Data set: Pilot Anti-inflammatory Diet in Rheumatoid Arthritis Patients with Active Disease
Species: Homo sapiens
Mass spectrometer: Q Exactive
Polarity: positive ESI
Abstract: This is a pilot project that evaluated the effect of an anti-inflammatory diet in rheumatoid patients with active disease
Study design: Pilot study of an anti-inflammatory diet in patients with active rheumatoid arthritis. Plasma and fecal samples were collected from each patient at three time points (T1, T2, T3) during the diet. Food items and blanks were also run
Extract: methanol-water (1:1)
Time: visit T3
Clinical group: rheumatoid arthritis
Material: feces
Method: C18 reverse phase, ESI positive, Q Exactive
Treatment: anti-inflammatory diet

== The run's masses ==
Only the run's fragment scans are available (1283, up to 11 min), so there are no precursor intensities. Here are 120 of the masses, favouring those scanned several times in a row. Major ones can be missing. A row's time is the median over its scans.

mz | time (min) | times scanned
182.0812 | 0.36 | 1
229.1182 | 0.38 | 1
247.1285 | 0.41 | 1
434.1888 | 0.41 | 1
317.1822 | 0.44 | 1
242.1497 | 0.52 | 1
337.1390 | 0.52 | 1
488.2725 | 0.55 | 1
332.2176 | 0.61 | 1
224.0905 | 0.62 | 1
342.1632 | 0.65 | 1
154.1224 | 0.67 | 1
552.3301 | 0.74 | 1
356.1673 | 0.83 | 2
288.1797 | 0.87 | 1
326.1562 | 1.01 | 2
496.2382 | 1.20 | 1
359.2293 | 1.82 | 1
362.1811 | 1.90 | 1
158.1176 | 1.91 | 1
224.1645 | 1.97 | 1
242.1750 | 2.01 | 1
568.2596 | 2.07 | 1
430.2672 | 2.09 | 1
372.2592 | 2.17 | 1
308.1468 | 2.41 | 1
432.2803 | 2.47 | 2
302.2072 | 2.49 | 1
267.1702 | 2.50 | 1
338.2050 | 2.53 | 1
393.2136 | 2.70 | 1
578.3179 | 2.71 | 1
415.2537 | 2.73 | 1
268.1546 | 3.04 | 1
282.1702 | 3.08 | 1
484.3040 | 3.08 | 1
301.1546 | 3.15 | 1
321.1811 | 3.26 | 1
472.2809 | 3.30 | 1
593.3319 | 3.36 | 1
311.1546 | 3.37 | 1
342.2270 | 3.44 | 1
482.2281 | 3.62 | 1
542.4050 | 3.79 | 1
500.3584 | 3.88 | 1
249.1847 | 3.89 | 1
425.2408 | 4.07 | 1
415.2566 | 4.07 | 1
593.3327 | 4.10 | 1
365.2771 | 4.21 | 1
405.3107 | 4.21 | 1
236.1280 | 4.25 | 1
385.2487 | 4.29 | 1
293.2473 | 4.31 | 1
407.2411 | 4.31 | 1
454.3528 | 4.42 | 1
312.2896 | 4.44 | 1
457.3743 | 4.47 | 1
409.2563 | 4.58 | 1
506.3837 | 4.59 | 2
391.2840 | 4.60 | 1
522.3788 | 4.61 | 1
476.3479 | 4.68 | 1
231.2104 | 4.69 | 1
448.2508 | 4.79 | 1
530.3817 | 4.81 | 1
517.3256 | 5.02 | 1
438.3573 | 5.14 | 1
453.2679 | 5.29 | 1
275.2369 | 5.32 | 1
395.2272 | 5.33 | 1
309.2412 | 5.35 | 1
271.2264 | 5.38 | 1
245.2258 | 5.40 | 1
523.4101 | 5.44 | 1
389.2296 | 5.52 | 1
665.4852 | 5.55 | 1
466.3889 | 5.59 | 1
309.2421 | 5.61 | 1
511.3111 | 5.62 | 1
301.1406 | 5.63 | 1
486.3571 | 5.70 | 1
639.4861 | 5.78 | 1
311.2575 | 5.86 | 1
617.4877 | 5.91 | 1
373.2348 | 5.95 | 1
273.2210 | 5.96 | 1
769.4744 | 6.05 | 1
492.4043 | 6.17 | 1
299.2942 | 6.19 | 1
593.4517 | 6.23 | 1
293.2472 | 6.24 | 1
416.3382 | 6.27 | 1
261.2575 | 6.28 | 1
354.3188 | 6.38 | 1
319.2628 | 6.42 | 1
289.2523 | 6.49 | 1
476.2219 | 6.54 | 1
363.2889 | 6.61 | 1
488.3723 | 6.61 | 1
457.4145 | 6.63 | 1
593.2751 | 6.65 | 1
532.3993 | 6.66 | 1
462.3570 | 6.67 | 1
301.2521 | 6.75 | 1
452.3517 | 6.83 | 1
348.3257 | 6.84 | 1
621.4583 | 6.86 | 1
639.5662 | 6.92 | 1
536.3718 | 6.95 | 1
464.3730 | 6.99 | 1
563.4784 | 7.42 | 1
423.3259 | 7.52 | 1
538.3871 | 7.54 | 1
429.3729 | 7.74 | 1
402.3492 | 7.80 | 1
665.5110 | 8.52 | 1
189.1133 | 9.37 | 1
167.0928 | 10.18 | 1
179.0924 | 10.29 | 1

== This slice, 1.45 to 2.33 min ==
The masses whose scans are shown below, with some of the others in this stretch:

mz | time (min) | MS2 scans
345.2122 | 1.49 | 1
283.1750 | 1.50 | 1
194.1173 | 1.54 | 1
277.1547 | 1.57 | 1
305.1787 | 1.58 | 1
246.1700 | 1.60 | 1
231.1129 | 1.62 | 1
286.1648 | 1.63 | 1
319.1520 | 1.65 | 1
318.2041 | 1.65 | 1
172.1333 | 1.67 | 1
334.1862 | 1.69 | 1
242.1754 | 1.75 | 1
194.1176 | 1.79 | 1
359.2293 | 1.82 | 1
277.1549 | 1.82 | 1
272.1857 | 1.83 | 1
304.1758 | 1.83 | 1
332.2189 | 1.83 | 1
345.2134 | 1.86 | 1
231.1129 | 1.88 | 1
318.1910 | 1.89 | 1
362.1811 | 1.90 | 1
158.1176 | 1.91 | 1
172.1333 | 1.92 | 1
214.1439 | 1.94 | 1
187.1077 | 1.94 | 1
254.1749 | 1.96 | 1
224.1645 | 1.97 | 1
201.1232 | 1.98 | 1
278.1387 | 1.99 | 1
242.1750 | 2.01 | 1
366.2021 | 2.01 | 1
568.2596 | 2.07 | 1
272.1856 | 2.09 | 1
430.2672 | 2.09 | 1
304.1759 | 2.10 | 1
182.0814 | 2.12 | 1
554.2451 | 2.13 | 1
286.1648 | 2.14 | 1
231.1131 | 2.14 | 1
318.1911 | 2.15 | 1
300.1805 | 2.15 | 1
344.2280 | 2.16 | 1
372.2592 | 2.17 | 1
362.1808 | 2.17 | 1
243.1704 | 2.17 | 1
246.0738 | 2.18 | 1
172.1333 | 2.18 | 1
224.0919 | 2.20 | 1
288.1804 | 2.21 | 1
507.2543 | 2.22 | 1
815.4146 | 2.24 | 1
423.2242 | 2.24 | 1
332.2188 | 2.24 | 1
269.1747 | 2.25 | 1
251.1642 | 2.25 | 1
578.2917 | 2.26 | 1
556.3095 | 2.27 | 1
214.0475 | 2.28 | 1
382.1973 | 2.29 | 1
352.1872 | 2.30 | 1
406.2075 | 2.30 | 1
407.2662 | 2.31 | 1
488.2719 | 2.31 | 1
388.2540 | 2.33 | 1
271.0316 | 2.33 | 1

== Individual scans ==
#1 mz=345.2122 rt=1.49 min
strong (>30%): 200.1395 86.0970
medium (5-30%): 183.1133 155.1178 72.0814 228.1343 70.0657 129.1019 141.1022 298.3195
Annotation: [M+H]+ of C15H28N4O5; a weak lead is Asn-Ile-Val, CCC(C)C(NC(=O)C(N)CC(N)=O)C(=O)NC(C(=O)O)C(C)C or something close to it. (p = 0.52).
Peak assignments: 228.1343 C10H18N3O3+ (C5H11NO2 lost) | 200.1395 C9H18N3O2+ (C6H11NO3 lost) | 183.1133 C9H15N2O2+ (C6H14N2O3 lost) | 155.1178 C8H15N2O+ (C7H14N2O4 lost) | 141.1022 C7H13N2O+ | 129.1019 C6H13N2O+ | 86.0970 C5H12N+ | 72.0814 C4H10N+ | 70.0657 C4H8N+
Possible structures for C15H28N4O5 [M+H]+ (probability): Asn-Ile-Val, CCC(C)C(NC(=O)C(N)CC(N)=O)C(=O)NC(C(=O)O)C(C)C, p=0.29 | Asn-Leu-Val, CC(C)CC(NC(=O)C(N)CC(N)=O)C(=O)NC(C(=O)O)C(C)C, p=0.07 | something else, p=0.64

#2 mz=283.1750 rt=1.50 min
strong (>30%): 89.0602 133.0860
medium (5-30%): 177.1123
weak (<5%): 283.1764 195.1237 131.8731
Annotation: Likely Hexaethylene glycol, OCCOCCOCCOCCOCCOCCO (C12H26O7, [M+H]+). (p = 0.83). Class: Organooxygen compounds.
Peak assignments: 283.1764 C12H27O7+ (precursor) | 177.1123 C8H17O4+ (C4H10O3 lost) | 133.0860 C6H13O3+ (C6H14O4 lost) | 89.0602 C4H9O2+ (C8H18O5 lost)
Possible structures for C12H26O7 [M+H]+ (probability): Hexaethylene glycol, OCCOCCOCCOCCOCCOCCO, p=0.83 | something else, p=0.17

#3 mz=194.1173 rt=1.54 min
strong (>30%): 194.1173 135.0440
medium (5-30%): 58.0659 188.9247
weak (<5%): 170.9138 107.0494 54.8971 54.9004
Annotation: [M]+ of C11H16NO2; best candidate, uncertain: (4-carboxyphenyl)methyl-trimethylazanium, C[N+](C)(C)Cc1ccc(C(=O)O)cc1. (p = 0.67). Class: Benzene and substituted derivatives.
Peak assignments: 194.1173 C11H16NO2+ (precursor) | 135.0440 C8H7O2+ (C3H9N lost) | 107.0494 C7H7O+ (C4H9NO lost) | 58.0659 C3H8N+ (C8H8O2 lost)
Possible structures for C11H16NO2 [M]+ (probability): (4-carboxyphenyl)methyl-trimethylazanium, C[N+](C)(C)Cc1ccc(C(=O)O)cc1, p=0.67 | (3-carboxyphenyl)methyl-trimethylazanium, C[N+](C)(C)Cc1cccc(C(=O)O)c1, p=0.03 | something else, p=0.30

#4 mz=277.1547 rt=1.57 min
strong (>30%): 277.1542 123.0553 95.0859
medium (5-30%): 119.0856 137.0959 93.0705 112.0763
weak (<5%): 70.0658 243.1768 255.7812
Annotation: Tentative composition C15H21N2O3+. This scan alone may not settle the call. (p = 0.80).
Peak assignments: 277.1542 C15H21N2O3+ (precursor) | 137.0959 C9H13O+ (C6H8N2O2 lost) | 123.0553 C6H7N2O+ (C9H14O2 lost) | 119.0856 C9H11+ (C6H10N2O3 lost) | 112.0763 C6H10NO+ (C9H11NO2 lost) | 95.0859 C7H11+ (C8H10N2O3 lost) | 93.0705 C7H9+ (C8H12N2O3 lost) | 70.0658 C4H8N+

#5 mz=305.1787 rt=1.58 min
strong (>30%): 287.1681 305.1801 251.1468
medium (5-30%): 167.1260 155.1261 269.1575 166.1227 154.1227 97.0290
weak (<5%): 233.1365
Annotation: Neutral losses: H2O to 287.1681, 2 H2O to 269.1575, 3 H2O to 251.1468. Fragments with one fitting formula: 97.0290 C5H5O2+. Formula: undetermined. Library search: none.

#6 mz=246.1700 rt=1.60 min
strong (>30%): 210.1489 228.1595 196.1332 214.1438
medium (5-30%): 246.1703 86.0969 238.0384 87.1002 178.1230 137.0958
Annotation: Ion formula C12H24NO4+; adduct and structure open. (p = 1.00).
Peak assignments: 246.1703 C12H24NO4+ (precursor) | 228.1595 C12H22NO3+ (H2O lost) | 214.1438 C11H20NO3+ (CH4O lost) | 210.1489 C12H20NO2+ (2 H2O lost) | 196.1332 C11H18NO2+ | 178.1230 C11H16NO+ | 137.0958 C9H13O+ | 86.0969 C5H12N+ (C7H12O4 lost)

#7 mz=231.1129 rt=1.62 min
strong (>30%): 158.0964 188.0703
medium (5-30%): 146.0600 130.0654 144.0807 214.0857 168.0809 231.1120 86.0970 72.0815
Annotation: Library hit: Tetrahydroharman-3-carboxylic acid; C13H14N2O2; [M+H]+; c1cccc2c3c([nH]c12)C(C)NC(C(=O)O)C3. (Alkaloids and derivatives / Harmala alkaloids).
Peak assignments: 231.1120 C13H15N2O2+ (precursor) | 214.0857 C13H12NO2+ (NH3 lost) | 188.0703 C11H10NO2+ (C2H5N lost) | 168.0809 C12H10N+ (CH5NO2 lost) | 158.0964 C11H12N+ (C2H3NO2 lost) | 146.0600 C9H8NO+ (C4H7NO lost) | 144.0807 C10H10N+ (C3H5NO2 lost) | 130.0654 C9H8N+ indolylmethyl (quinolinium)

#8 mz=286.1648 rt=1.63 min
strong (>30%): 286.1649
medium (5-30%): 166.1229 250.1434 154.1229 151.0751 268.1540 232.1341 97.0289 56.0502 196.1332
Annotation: C14H24NO5+; most likely C14H23NO5 as [M+H]+. No structure assigned. (p = 0.71).
Peak assignments: 286.1649 C14H24NO5+ (precursor) | 268.1540 C14H22NO4+ (H2O lost) | 250.1434 C14H20NO3+ (2 H2O lost) | 232.1341 C14H18NO2+ (3 H2O lost) | 196.1332 C11H18NO2+ (C3H6O3 lost) | 166.1229 C10H16NO+ (C4H8O4 lost) | 154.1229 C9H16NO+ (C5H8O4 lost) | 151.0751 C9H11O2+ (C5H13NO3 lost) | 97.0289 C5H5O2+ (C9H19NO3 lost) | 56.0502 C3H6N+
Possible structures for C14H23NO5 [M+H]+ (probability): O=CC(NCC1CC2C=CC1C2)C(O)C(O)C(O)CO (in silico), p=0.11 | something else, p=0.89

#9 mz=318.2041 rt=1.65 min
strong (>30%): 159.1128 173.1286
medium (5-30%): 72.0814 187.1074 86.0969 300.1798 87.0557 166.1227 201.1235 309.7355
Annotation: Fragments with one fitting formula: 173.1286 C8H17N2O2+, 166.1227 C10H16NO+, 159.1128 C7H15N2O2+, 87.0557 C3H7N2O+, 86.0969 C5H12N+, 72.0814 C4H10N+. Often a marker: 86.0969 (leucine or isoleucine immonium); isomers are possible. Formula: undetermined. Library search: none.

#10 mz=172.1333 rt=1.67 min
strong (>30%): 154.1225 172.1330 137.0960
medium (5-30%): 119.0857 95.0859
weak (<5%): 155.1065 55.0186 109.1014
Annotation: Level 2: gabapentin | C9H17NO2 | [M+H]+ | C(C(=O)O)C1(CN)CCCCC1.
Peak assignments: 172.1330 C9H18NO2+ (precursor) | 155.1065 C9H15O2+ (NH3 lost) | 154.1225 C9H16NO+ (H2O lost) | 137.0960 C9H13O+ (H2O + NH3 lost) | 119.0857 C9H11+ (2 H2O + NH3 lost) | 109.1014 C8H13+ (CH5NO2 lost) | 95.0859 C7H11+ (C2H7NO2 lost) | 55.0186 C3H3O+ (C6H15NO lost)

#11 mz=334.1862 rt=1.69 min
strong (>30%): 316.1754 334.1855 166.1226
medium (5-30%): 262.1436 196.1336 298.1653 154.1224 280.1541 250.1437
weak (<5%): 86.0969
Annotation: C15H28NO7+; most likely C15H27NO7 as [M+H]+. No structure assigned. (p = 0.90).
Peak assignments: 334.1855 C15H28NO7+ (precursor) | 316.1754 C15H26NO6+ (H2O lost) | 298.1653 C15H24NO5+ (2 H2O lost) | 280.1541 C15H22NO4+ (3 H2O lost) | 262.1436 C15H20NO3+ | 250.1437 C14H20NO3+ | 196.1336 C11H18NO2+ (C4H10O5 lost) | 166.1226 C10H16NO+ (C5H12O6 lost) | 154.1224 C9H16NO+ (C6H12O6 lost) | 86.0969 C5H12N+

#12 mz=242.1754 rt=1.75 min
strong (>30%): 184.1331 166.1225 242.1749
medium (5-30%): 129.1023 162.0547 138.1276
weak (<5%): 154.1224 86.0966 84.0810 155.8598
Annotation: C13H24NO3+; most likely C13H23NO3 as [M+H]+. No structure assigned. (p = 0.94).
Peak assignments: 242.1749 C13H24NO3+ (precursor) | 184.1331 C10H18NO2+ (C3H6O lost) | 166.1225 C10H16NO+ (C3H8O2 lost) | 154.1224 C9H16NO+ (C4H8O2 lost) | 138.1276 C9H16N+ (C4H8O3 lost) | 86.0966 C5H12N+ (C8H12O3 lost)

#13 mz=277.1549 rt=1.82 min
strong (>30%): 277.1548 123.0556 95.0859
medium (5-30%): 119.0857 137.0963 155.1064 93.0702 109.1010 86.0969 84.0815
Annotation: Tentative composition C15H21N2O3+. This ion alone may not settle the call. (p = 0.61).
Peak assignments: 277.1548 C15H21N2O3+ (precursor) | 155.1064 C9H15O2+ (C6H6N2O lost) | 137.0963 C9H13O+ (C6H8N2O2 lost) | 123.0556 C6H7N2O+ (C9H14O2 lost) | 119.0857 C9H11+ (C6H10N2O3 lost) | 109.1010 C8H13+ (C7H8N2O3 lost) | 95.0859 C7H11+ (C8H10N2O3 lost) | 93.0702 C7H9+ (C8H12N2O3 lost) | 86.0969 C5H12N+ (C10H9NO3 lost) | 84.0815 C5H10N+ (C10H11NO3 lost)

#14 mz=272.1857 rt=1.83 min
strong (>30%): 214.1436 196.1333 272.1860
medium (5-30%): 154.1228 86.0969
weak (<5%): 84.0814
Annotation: C14H26NO4+; most likely C14H25NO4 as [M+H]+. No structure assigned. (p = 0.81).
Peak assignments: 272.1860 C14H26NO4+ (precursor) | 214.1436 C11H20NO3+ (C3H6O lost) | 196.1333 C11H18NO2+ (C3H8O2 lost) | 154.1228 C9H16NO+ (C5H10O3 lost) | 86.0969 C5H12N+ (C9H14O4 lost)

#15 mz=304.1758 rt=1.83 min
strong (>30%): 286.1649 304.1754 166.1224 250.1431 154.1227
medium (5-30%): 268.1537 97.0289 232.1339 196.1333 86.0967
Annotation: C14H26NO6+; most likely C14H25NO6 as [M+H]+. No structure assigned. (p = 0.97).
Peak assignments: 304.1754 C14H26NO6+ (precursor) | 286.1649 C14H24NO5+ (H2O lost) | 250.1431 C14H20NO3+ (3 H2O lost) | 232.1339 C14H18NO2+ | 196.1333 C11H18NO2+ (C3H8O4 lost) | 166.1224 C10H16NO+ (C4H10O5 lost) | 154.1227 C9H16NO+ (C5H10O5 lost) | 97.0289 C5H5O2+ | 86.0967 C5H12N+
Possible structures for C14H25NO6 [M+H]+ (probability): O=C(O)CC1(CNCC2(O)OCC(O)C2O)CCCCC1 (in silico), p=0.14 | CC(C)CC1CC(=O)N(CC2(O)OCC(O)C(O)C2O)C1, p=0.03 | something else, p=0.83

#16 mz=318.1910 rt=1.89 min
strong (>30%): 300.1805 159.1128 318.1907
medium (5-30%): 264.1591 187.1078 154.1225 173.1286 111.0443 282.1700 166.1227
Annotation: C15H28NO6+; most likely C15H27NO6 as [M+H]+. No structure assigned. This scan alone may not settle the call. (p = 0.77).
Peak assignments: 318.1907 C15H28NO6+ (precursor) | 300.1805 C15H26NO5+ (H2O lost) | 282.1700 C15H24NO4+ (2 H2O lost) | 264.1591 C15H22NO3+ (3 H2O lost) | 166.1227 C10H16NO+ (C5H12O5 lost) | 154.1225 C9H16NO+ (C6H12O5 lost) | 111.0443 C6H7O2+

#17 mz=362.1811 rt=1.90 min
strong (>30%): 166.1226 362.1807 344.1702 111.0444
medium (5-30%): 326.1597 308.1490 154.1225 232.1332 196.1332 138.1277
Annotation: Tentative composition C16H28NO8+. (p = 0.77).
Peak assignments: 362.1807 C16H28NO8+ (precursor) | 344.1702 C16H26NO7+ (H2O lost) | 326.1597 C16H24NO6+ (2 H2O lost) | 308.1490 C16H22NO5+ (3 H2O lost) | 232.1332 C14H18NO2+ | 196.1332 C11H18NO2+ (C5H10O6 lost) | 166.1226 C10H16NO+ (C6H12O7 lost) | 154.1225 C9H16NO+ | 138.1277 C9H16N+ | 111.0444 C6H7O2+

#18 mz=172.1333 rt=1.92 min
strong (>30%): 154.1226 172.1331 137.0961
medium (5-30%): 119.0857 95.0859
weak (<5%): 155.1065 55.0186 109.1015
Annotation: Neutral formula C9H17NO2 ([M+H]+); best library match gabapentin, SMILES NCC1(CC(=O)O)CCCCC1. (Organic acids and derivatives / Carboxylic acids and derivatives).
Peak assignments: 172.1331 C9H18NO2+ (precursor) | 155.1065 C9H15O2+ (NH3 lost) | 154.1226 C9H16NO+ (H2O lost) | 137.0961 C9H13O+ (H2O + NH3 lost) | 119.0857 C9H11+ (2 H2O + NH3 lost) | 109.1015 C8H13+ (CH5NO2 lost) | 95.0859 C7H11+ (C2H7NO2 lost) | 55.0186 C3H3O+ (C6H15NO lost)

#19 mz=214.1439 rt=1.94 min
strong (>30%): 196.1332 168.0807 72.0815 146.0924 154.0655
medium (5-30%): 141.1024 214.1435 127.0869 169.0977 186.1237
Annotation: Ion formula C11H20NO3+; adduct and structure open.

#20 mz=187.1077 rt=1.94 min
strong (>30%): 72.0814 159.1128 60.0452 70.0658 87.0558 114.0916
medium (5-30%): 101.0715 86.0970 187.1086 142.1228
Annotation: Ion formula C8H15N2O3+; adduct and structure open. (p = 0.98).
Peak assignments: 187.1086 C8H15N2O3+ (precursor) | 159.1128 C7H15N2O2+ (CO lost) | 114.0916 C6H12NO+ (C2H3NO2 lost) | 101.0715 C4H9N2O+ (C4H6O2 lost) | 87.0558 C3H7N2O+ (C5H8O2 lost) | 86.0970 C5H12N+ (C3H3NO3 lost) | 72.0814 C4H10N+ (C4H5NO3 lost) | 70.0658 C4H8N+ (C4H7NO3 lost) | 60.0452 C2H6NO+ (C6H9NO2 lost)
Possible structures for C8H14N2O3 [M+H]+ (probability): 3-(hydroxymethyl)-6-propan-2-ylpiperazine-2,5-dione, CC(C)C1NC(=O)C(CO)NC1=O, p=0.26 | something else, p=0.74

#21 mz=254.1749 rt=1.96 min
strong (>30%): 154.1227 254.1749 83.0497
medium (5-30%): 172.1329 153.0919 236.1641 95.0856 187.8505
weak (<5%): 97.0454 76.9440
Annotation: C14H24NO3+; most likely C14H23NO3 as [M+H]+. No structure assigned. (p = 0.96). Class: Carboxylic acids and derivatives.
Peak assignments: 254.1749 C14H24NO3+ (precursor) | 236.1641 C14H22NO2+ (H2O lost) | 172.1329 C9H18NO2+ (C5H6O lost) | 154.1227 C9H16NO+ (C5H8O2 lost) | 153.0919 C9H13O2+ (C5H11NO lost) | 95.0856 C7H11+ (C7H13NO3 lost) | 83.0497 C5H7O+ (C9H17NO2 lost)
Possible structures for C14H23NO3 [M+H]+ (probability): CC(C)=CC(=O)NCC1(CC(=O)O)CCCCC1, p=0.48 | CC=C(C)C(=O)NCC1(CC(=O)O)CCCCC1 (in silico), p=0.04 | something else, p=0.48

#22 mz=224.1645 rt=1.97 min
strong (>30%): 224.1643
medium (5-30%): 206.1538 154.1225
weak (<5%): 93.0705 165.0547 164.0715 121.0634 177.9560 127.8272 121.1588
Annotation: Ion formula C13H22NO2+; adduct and structure open. (p = 0.96).
Peak assignments: 224.1643 C13H22NO2+ (precursor) | 206.1538 C13H20NO+ (H2O lost) | 154.1225 C9H16NO+ (C4H6O lost) | 93.0705 C7H9+ (C6H13NO2 lost)

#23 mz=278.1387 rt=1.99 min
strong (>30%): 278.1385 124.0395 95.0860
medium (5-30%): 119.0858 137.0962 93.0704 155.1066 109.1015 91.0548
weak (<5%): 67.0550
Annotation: Ion formula C15H20NO4+; adduct and structure open. (p = 0.95).
Peak assignments: 278.1385 C15H20NO4+ (precursor) | 155.1066 C9H15O2+ (C6H5NO2 lost) | 137.0962 C9H13O+ (C6H7NO3 lost) | 124.0395 C6H6NO2+ (C9H14O2 lost) | 119.0858 C9H11+ (C6H9NO4 lost) | 109.1015 C8H13+ (C7H7NO4 lost) | 95.0860 C7H11+ (C8H9NO4 lost) | 93.0704 C7H9+ (C8H11NO4 lost) | 91.0548 C7H7+ (C8H13NO4 lost) | 67.0550 C5H7+

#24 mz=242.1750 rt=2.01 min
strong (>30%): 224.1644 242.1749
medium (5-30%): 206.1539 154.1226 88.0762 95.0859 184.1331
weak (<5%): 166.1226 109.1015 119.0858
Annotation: C13H24NO3+; most likely C13H23NO3 as [M+H]+. No structure assigned. (p = 0.85).
Peak assignments: 242.1749 C13H24NO3+ (precursor) | 224.1644 C13H22NO2+ (H2O lost) | 206.1539 C13H20NO+ (2 H2O lost) | 184.1331 C10H18NO2+ (C3H6O lost) | 166.1226 C10H16NO+ (C3H8O2 lost) | 154.1226 C9H16NO+ (C4H8O2 lost) | 95.0859 C7H11+ (C6H13NO3 lost) | 88.0762 C4H10NO+ (C9H14O2 lost)

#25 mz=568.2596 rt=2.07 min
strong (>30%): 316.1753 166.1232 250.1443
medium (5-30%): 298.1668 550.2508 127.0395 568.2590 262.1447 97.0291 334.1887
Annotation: Neutral losses: H2O to 550.2508. Fragments with one fitting formula: 166.1232 C10H16NO+, 127.0395 C6H7O3+, 97.0291 C5H5O2+. Formula: undetermined. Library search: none.

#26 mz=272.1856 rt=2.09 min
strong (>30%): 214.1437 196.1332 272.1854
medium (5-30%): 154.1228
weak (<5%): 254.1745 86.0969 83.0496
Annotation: C14H26NO4+; most likely C14H25NO4 as [M+H]+. No structure assigned. (p = 0.81).
Peak assignments: 272.1854 C14H26NO4+ (precursor) | 254.1745 C14H24NO3+ (H2O lost) | 214.1437 C11H20NO3+ (C3H6O lost) | 196.1332 C11H18NO2+ (C3H8O2 lost) | 154.1228 C9H16NO+ (C5H10O3 lost) | 86.0969 C5H12N+ (C9H14O4 lost)

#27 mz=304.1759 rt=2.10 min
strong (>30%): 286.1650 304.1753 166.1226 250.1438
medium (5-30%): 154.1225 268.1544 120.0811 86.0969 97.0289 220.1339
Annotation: C14H26NO6+; most likely C14H25NO6 as [M+H]+. No structure assigned. (p = 0.94).
Peak assignments: 304.1753 C14H26NO6+ (precursor) | 286.1650 C14H24NO5+ (H2O lost) | 268.1544 C14H22NO4+ (2 H2O lost) | 250.1438 C14H20NO3+ (3 H2O lost) | 220.1339 C13H18NO2+ | 166.1226 C10H16NO+ (C4H10O5 lost) | 154.1225 C9H16NO+ (C5H10O5 lost) | 120.0811 C8H10N+ | 97.0289 C5H5O2+ | 86.0969 C5H12N+
Possible structures for C14H25NO6 [M+H]+ (probability): O=C(O)CC1(CNCC2(O)OCC(O)C2O)CCCCC1 (in silico), p=0.14 | CC(C)CC1CC(=O)N(CC2(O)OCC(O)C(O)C2O)C1, p=0.03 | something else, p=0.83

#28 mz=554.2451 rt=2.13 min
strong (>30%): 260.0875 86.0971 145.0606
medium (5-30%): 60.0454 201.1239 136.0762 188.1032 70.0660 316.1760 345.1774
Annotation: C24H36N5O10+; most likely C24H35N5O10 as [M+H]+. No structure assigned. (p = 0.99). Class: Polypeptides.
Peak assignments: 345.1774 C14H25N4O6+ | 316.1760 C15H26NO6+ | 260.0875 C9H14N3O6+ | 201.1239 C9H17N2O3+ | 188.1032 C7H14N3O3+ | 145.0606 C5H9N2O3+ | 136.0762 C8H10NO+ | 86.0971 C5H12N+ | 70.0660 C4H8N+ | 60.0454 C2H6NO+

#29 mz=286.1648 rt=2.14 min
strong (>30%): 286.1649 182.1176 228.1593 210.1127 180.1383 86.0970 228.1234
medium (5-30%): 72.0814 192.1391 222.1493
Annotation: Appears at about the same time as scan 27, and the two masses fit one molecule, C14H25NO6, as [M+H]+ there and [M+H-H2O]+ here. So this ion is probably C14H24NO5+.
Peak assignments: 286.1649 C14H24NO5+ (precursor) | 228.1593 C12H22NO3+ (C2H2O2 lost) | 228.1234 C11H18NO4+ (C3H6O lost) | 222.1493 C13H20NO2+ (CH2O2 + H2O lost) | 210.1127 C11H16NO3+ (C3H8O2 lost) | 192.1391 C12H18NO+ (C2H6O4 lost) | 182.1176 C10H16NO2+ (C4H8O3 lost) | 180.1383 C11H18NO+ (C3H6O4 lost) | 86.0970 C5H12N+ | 72.0814 C4H10N+

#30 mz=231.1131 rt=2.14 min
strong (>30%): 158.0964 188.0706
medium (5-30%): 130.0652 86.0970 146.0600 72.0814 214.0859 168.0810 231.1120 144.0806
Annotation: Level 2: Tetrahydroharman-3-carboxylic acid | C13H14N2O2 | [M+H]+ | CC1NC(C(=O)O)Cc2c1[nH]c1ccccc21.
Peak assignments: 231.1120 C13H15N2O2+ (precursor) | 214.0859 C13H12NO2+ (NH3 lost) | 188.0706 C11H10NO2+ (C2H5N lost) | 168.0810 C12H10N+ (CH5NO2 lost) | 158.0964 C11H12N+ (C2H3NO2 lost) | 146.0600 C9H8NO+ (C4H7NO lost) | 144.0806 C10H10N+ (C3H5NO2 lost) | 130.0652 C9H8N+ indolylmethyl (quinolinium)

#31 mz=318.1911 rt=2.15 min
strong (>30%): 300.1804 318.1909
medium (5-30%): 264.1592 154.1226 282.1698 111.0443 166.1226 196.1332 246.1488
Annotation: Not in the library, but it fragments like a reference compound (COc1ccc(NC(CO)C(O)C(O)C(O)CO)cc1) offset by +30.0470 = +C2H6. Likely C15H27NO6, observed as [M+H]+. Treat the relationship as a lead only.
Peak assignments: 318.1909 C15H28NO6+ (precursor) | 300.1804 C15H26NO5+ (H2O lost) | 282.1698 C15H24NO4+ (2 H2O lost) | 264.1592 C15H22NO3+ (3 H2O lost) | 246.1488 C15H20NO2+ | 196.1332 C11H18NO2+ (C4H10O4 lost) | 166.1226 C10H16NO+ (C5H12O5 lost) | 154.1226 C9H16NO+ (C6H12O5 lost) | 111.0443 C6H7O2+

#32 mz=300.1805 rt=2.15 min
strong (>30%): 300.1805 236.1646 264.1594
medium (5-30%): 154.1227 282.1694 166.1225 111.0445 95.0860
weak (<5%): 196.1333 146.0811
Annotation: Elutes with scan 31, and together they fit one molecule, C15H27NO6, as [M+H]+ there and [M+H-H2O]+ here. The ion is then C15H26NO5+.
Peak assignments: 300.1805 C15H26NO5+ (precursor) | 282.1694 C15H24NO4+ (H2O lost) | 264.1594 C15H22NO3+ (2 H2O lost) | 236.1646 C14H22NO2+ (CH2O2 + H2O lost) | 196.1333 C11H18NO2+ (C4H8O3 lost) | 166.1225 C10H16NO+ (C5H10O4 lost) | 154.1227 C9H16NO+ (C6H10O4 lost) | 146.0811 C6H12NO3+ (C9H14O2 lost) | 111.0445 C6H7O2+ (C9H19NO3 lost) | 95.0860 C7H11+

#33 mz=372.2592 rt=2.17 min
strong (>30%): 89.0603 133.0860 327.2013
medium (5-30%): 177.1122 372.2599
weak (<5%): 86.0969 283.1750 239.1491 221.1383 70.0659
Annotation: C16H38NO8+; most likely C16H34O8 as [M+NH4]+. No structure assigned. (p = 0.95). Class: Organooxygen compounds.
Peak assignments: 372.2599 C16H38NO8+ (precursor) | 327.2013 C14H31O8+ (C2H7N lost) | 283.1750 C12H27O7+ (C4H11NO lost) | 239.1491 C10H23O6+ (C6H15NO2 lost) | 177.1122 C8H17O4+ | 133.0860 C6H13O3+ | 89.0603 C4H9O2+
Possible structures for C16H34O8 [M+NH4]+ (probability): CCOCCOCCOCCOCCOCCOCCOCCO, p=0.20 | something else, p=0.80

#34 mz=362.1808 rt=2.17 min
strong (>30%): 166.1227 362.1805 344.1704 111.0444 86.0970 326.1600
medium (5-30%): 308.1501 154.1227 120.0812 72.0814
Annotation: Tentative composition C16H28NO8+. (p = 0.77).
Peak assignments: 362.1805 C16H28NO8+ (precursor) | 344.1704 C16H26NO7+ (H2O lost) | 326.1600 C16H24NO6+ (2 H2O lost) | 308.1501 C16H22NO5+ (3 H2O lost) | 166.1227 C10H16NO+ (C6H12O7 lost) | 154.1227 C9H16NO+ | 120.0812 C8H10N+ | 111.0444 C6H7O2+ | 86.0970 C5H12N+ | 72.0814 C4H10N+

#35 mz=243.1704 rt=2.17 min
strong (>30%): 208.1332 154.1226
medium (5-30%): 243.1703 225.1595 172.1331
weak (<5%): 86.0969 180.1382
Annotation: C12H23N2O3+; most likely C12H22N2O3 as [M+H]+. No structure assigned. (p = 0.78).
Peak assignments: 243.1703 C12H23N2O3+ (precursor) | 225.1595 C12H21N2O2+ (H2O lost) | 208.1332 C12H18NO2+ (H2O + NH3 lost) | 172.1331 C9H18NO2+ (C3H5NO lost) | 154.1226 C9H16NO+ (C3H7NO2 lost) | 86.0969 C5H12N+ (C7H11NO3 lost)
Possible structures for C12H22N2O3 [M+H]+ (probability): CC(N)C(=O)NCC1(CC(=O)O)CCCCC1, p=0.19 | 2-[1-[(3-aminopropanoylamino)methyl]cyclohexyl]acetic acid, NCCC(=O)NCC1(CC(=O)O)CCCCC1, p=0.15 | something else, p=0.66

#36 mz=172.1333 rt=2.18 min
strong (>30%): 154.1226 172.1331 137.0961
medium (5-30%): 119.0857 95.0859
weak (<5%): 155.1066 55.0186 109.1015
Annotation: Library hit: gabapentin; C9H17NO2; [M+H]+; NCC1(CC(=O)O)CCCCC1. Compound class: Organic acids and derivatives > Carboxylic acids and derivatives.
Peak assignments: 172.1331 C9H18NO2+ (precursor) | 155.1066 C9H15O2+ (NH3 lost) | 154.1226 C9H16NO+ (H2O lost) | 137.0961 C9H13O+ (H2O + NH3 lost) | 119.0857 C9H11+ (2 H2O + NH3 lost) | 109.1015 C8H13+ (CH5NO2 lost) | 95.0859 C7H11+ (C2H7NO2 lost) | 55.0186 C3H3O+ (C6H15NO lost)

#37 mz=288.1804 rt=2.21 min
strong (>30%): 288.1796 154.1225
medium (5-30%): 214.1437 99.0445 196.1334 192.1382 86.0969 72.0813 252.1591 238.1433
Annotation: C14H26NO5+; most likely C14H25NO5 as [M+H]+. No structure assigned. (p = 0.89).
Peak assignments: 288.1796 C14H26NO5+ (precursor) | 252.1591 C14H22NO3+ (2 H2O lost) | 238.1433 C13H20NO3+ | 214.1437 C11H20NO3+ (C3H6O2 lost) | 196.1334 C11H18NO2+ (C3H8O3 lost) | 192.1382 C12H18NO+ | 154.1225 C9H16NO+ (C5H10O4 lost) | 99.0445 C5H7O2+ (C9H19NO3 lost) | 86.0969 C5H12N+ | 72.0813 C4H10N+
Possible structures for C14H25NO5 [M+H]+ (probability): COCC(O)CC(=O)NCC1(CC(=O)O)CCCCC1 (in silico), p=0.20 | something else, p=0.80

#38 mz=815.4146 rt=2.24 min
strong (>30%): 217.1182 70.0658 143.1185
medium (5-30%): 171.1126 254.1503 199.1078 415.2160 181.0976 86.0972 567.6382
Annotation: Fragments with one fitting formula: 143.1185 C7H15N2O+. Formula: undetermined. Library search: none.

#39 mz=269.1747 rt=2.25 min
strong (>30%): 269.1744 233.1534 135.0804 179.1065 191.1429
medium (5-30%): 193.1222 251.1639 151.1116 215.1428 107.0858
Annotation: C15H25O4+; most likely C15H24O4 as [M+H]+. No structure assigned. (p = 0.89).
Peak assignments: 269.1744 C15H25O4+ (precursor) | 251.1639 C15H23O3+ (H2O lost) | 233.1534 C15H21O2+ (2 H2O lost) | 215.1428 C15H19O+ (3 H2O lost) | 193.1222 C12H17O2+ (C3H8O2 lost) | 191.1429 C13H19O+ (C2H6O3 lost) | 179.1065 C11H15O2+ (C4H10O2 lost) | 151.1116 C10H15O+ (C5H10O3 lost) | 135.0804 C9H11O+ (C6H14O3 lost) | 107.0858 C8H11+ (C7H14O4 lost)
Possible structures for C15H24O4 [M+H]+ (probability): Deoxydihydro-artemisinin, CC1CCC2C(C)C(O)OC3OC4(C)CCC1C32O4, p=0.10 | CC1CCC2C(C)COC3OC4(C)CCC1C32OO4, p=0.03 | something else, p=0.87

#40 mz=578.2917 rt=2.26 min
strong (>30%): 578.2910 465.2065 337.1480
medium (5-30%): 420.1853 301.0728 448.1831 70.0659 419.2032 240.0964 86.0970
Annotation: Fragments with one fitting formula: 86.0970 C5H12N+. Formula: undetermined. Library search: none.

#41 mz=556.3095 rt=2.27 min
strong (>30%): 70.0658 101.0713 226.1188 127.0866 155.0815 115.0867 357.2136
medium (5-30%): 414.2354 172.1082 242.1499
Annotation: C24H42N7O8+; most likely C24H41N7O8 as [M+H]+. No structure assigned. This scan alone may not settle the call. (p = 0.78).
Peak assignments: 414.2354 C18H32N5O6+ (C6H10N2O2 lost) | 357.2136 C16H29N4O5+ (C8H13N3O3 lost) | 242.1499 C11H20N3O3+ | 226.1188 C10H16N3O3+ | 172.1082 C7H14N3O2+ | 155.0815 C7H11N2O2+ | 127.0866 C6H11N2O+ | 115.0867 C5H11N2O+ | 101.0713 C4H9N2O+ | 70.0658 C4H8N+

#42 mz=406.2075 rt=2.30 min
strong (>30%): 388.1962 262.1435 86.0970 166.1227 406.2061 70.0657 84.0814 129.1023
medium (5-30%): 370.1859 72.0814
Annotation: Precursor ion composition C18H32NO9+; no structure assigned.
Peak assignments: 406.2061 C18H32NO9+ (precursor) | 388.1962 C18H30NO8+ (H2O lost) | 370.1859 C18H28NO7+ (2 H2O lost) | 262.1435 C15H20NO3+ | 166.1227 C10H16NO+ | 86.0970 C5H12N+ | 84.0814 C5H10N+ | 72.0814 C4H10N+ | 70.0657 C4H8N+

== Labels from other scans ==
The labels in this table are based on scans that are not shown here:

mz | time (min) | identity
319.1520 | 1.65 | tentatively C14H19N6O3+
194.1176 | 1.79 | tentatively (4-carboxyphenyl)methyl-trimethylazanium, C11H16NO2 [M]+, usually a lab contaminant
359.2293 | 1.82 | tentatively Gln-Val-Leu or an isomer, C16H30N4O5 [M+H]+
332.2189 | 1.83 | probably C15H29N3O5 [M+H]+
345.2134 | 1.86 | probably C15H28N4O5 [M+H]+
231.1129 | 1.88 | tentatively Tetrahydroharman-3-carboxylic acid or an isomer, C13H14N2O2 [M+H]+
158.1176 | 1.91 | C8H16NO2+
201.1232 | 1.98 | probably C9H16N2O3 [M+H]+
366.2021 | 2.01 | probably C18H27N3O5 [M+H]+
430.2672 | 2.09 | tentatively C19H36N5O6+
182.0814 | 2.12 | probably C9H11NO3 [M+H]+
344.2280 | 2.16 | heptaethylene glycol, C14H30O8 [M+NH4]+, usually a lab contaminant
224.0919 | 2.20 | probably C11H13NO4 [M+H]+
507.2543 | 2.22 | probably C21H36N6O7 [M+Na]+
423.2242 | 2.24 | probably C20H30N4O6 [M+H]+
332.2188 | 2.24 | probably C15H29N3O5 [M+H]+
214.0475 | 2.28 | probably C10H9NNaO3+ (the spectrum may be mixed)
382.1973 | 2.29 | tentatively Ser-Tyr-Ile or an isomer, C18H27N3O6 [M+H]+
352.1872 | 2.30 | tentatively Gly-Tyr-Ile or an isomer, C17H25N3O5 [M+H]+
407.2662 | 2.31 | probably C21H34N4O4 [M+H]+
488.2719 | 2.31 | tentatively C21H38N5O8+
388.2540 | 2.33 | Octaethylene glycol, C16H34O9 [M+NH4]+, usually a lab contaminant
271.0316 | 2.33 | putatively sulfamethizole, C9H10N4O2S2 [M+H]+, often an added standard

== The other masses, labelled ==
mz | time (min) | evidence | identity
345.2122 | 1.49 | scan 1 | tentatively Asn-Ile-Val or an isomer, C15H28N4O5 [M+H]+
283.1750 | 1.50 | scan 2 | likely Hexaethylene glycol, C12H26O7 [M+H]+, usually a lab contaminant
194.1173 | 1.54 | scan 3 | tentatively (4-carboxyphenyl)methyl-trimethylazanium, C11H16NO2 [M]+, usually a lab contaminant
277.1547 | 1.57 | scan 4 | tentatively C15H21N2O3+
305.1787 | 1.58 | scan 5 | unlabelled
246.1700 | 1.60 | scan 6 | C12H24NO4+
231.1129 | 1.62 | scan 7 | putatively Tetrahydroharman-3-carboxylic acid, C13H14N2O2 [M+H]+
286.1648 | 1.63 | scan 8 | probably C14H23NO5 [M+H]+
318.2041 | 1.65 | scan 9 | unlabelled
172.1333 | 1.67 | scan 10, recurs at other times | putatively gabapentin, C9H17NO2 [M+H]+ (perhaps background, or a peak's tail)
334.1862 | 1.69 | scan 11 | probably C15H27NO7 [M+H]+
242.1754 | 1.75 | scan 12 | probably C13H23NO3 [M+H]+
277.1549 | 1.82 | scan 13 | tentatively C15H21N2O3+
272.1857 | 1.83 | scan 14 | probably C14H25NO4 [M+H]+
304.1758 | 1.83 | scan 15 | probably C14H25NO6 [M+H]+
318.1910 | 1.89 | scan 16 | probably C15H27NO6 [M+H]+
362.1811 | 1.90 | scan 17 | tentatively C16H28NO8+
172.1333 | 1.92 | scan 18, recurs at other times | putatively gabapentin, C9H17NO2 [M+H]+ (perhaps background, or a peak's tail)
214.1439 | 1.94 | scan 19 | probably C11H20NO3+
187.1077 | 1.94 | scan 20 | C8H15N2O3+
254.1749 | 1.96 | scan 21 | probably C14H23NO3 [M+H]+
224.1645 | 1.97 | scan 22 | C13H22NO2+
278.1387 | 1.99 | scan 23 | C15H20NO4+
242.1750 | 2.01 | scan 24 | probably C13H23NO3 [M+H]+
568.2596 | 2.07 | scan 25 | unlabelled
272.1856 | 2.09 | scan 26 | probably C14H25NO4 [M+H]+
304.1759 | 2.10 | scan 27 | probably C14H25NO6 [M+H]+
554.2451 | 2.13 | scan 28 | probably C24H35N5O10 [M+H]+
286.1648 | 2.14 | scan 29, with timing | probably [M+H-H2O]+ of the molecule that gives 304.1759 (C14H25NO6)
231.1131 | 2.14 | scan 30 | putatively Tetrahydroharman-3-carboxylic acid, C13H14N2O2 [M+H]+
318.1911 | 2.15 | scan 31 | probably C15H27NO6 [M+H]+
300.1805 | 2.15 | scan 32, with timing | probably [M+H-H2O]+ of the molecule that gives 318.1911 (C15H27NO6)
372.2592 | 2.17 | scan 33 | probably C16H34O8 [M+NH4]+, in a PEG-type series, so probably a contaminant
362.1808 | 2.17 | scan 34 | tentatively C16H28NO8+
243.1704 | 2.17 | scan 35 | probably C12H22N2O3 [M+H]+
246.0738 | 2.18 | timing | probably [M+Na]+ of the molecule that gives 224.0919 (C11H13NO4)
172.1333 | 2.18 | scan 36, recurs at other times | putatively gabapentin, C9H17NO2 [M+H]+ (perhaps background, or a peak's tail)
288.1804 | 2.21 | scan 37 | probably C14H25NO5 [M+H]+
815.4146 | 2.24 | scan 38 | unlabelled
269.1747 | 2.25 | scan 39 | probably C15H24O4 [M+H]+
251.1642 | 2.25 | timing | probably [M+H-H2O]+ of the molecule that gives 269.1747 (C15H24O4)
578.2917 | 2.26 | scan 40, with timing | probably [M+Na]+ of the molecule that gives 556.3095 (C24H41N7O8)
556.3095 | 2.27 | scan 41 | probably C24H41N7O8 [M+H]+
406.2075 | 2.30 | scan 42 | C18H32NO9+

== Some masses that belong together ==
- At 2.10 min, 2 masses probably come from one molecule, C14H25NO6: 304.1759 [M+H]+ and 286.1648 [M+H-H2O]+.
- At 2.15 min, 2 masses probably come from one molecule, C15H27NO6: 318.1911 [M+H]+ and 300.1805 [M+H-H2O]+.
- At 2.20 min, 2 masses probably come from one molecule, C11H13NO4: 224.0919 [M+H]+ and 246.0738 [M+Na]+.
- At 2.25 min, 2 masses probably come from one molecule, C15H24O4: 269.1747 [M+H]+ and 251.1642 [M+H-H2O]+.
- At 2.27 min, 2 masses probably come from one molecule, C24H41N7O8: 556.3095 [M+H]+ and 578.2917 [M+Na]+.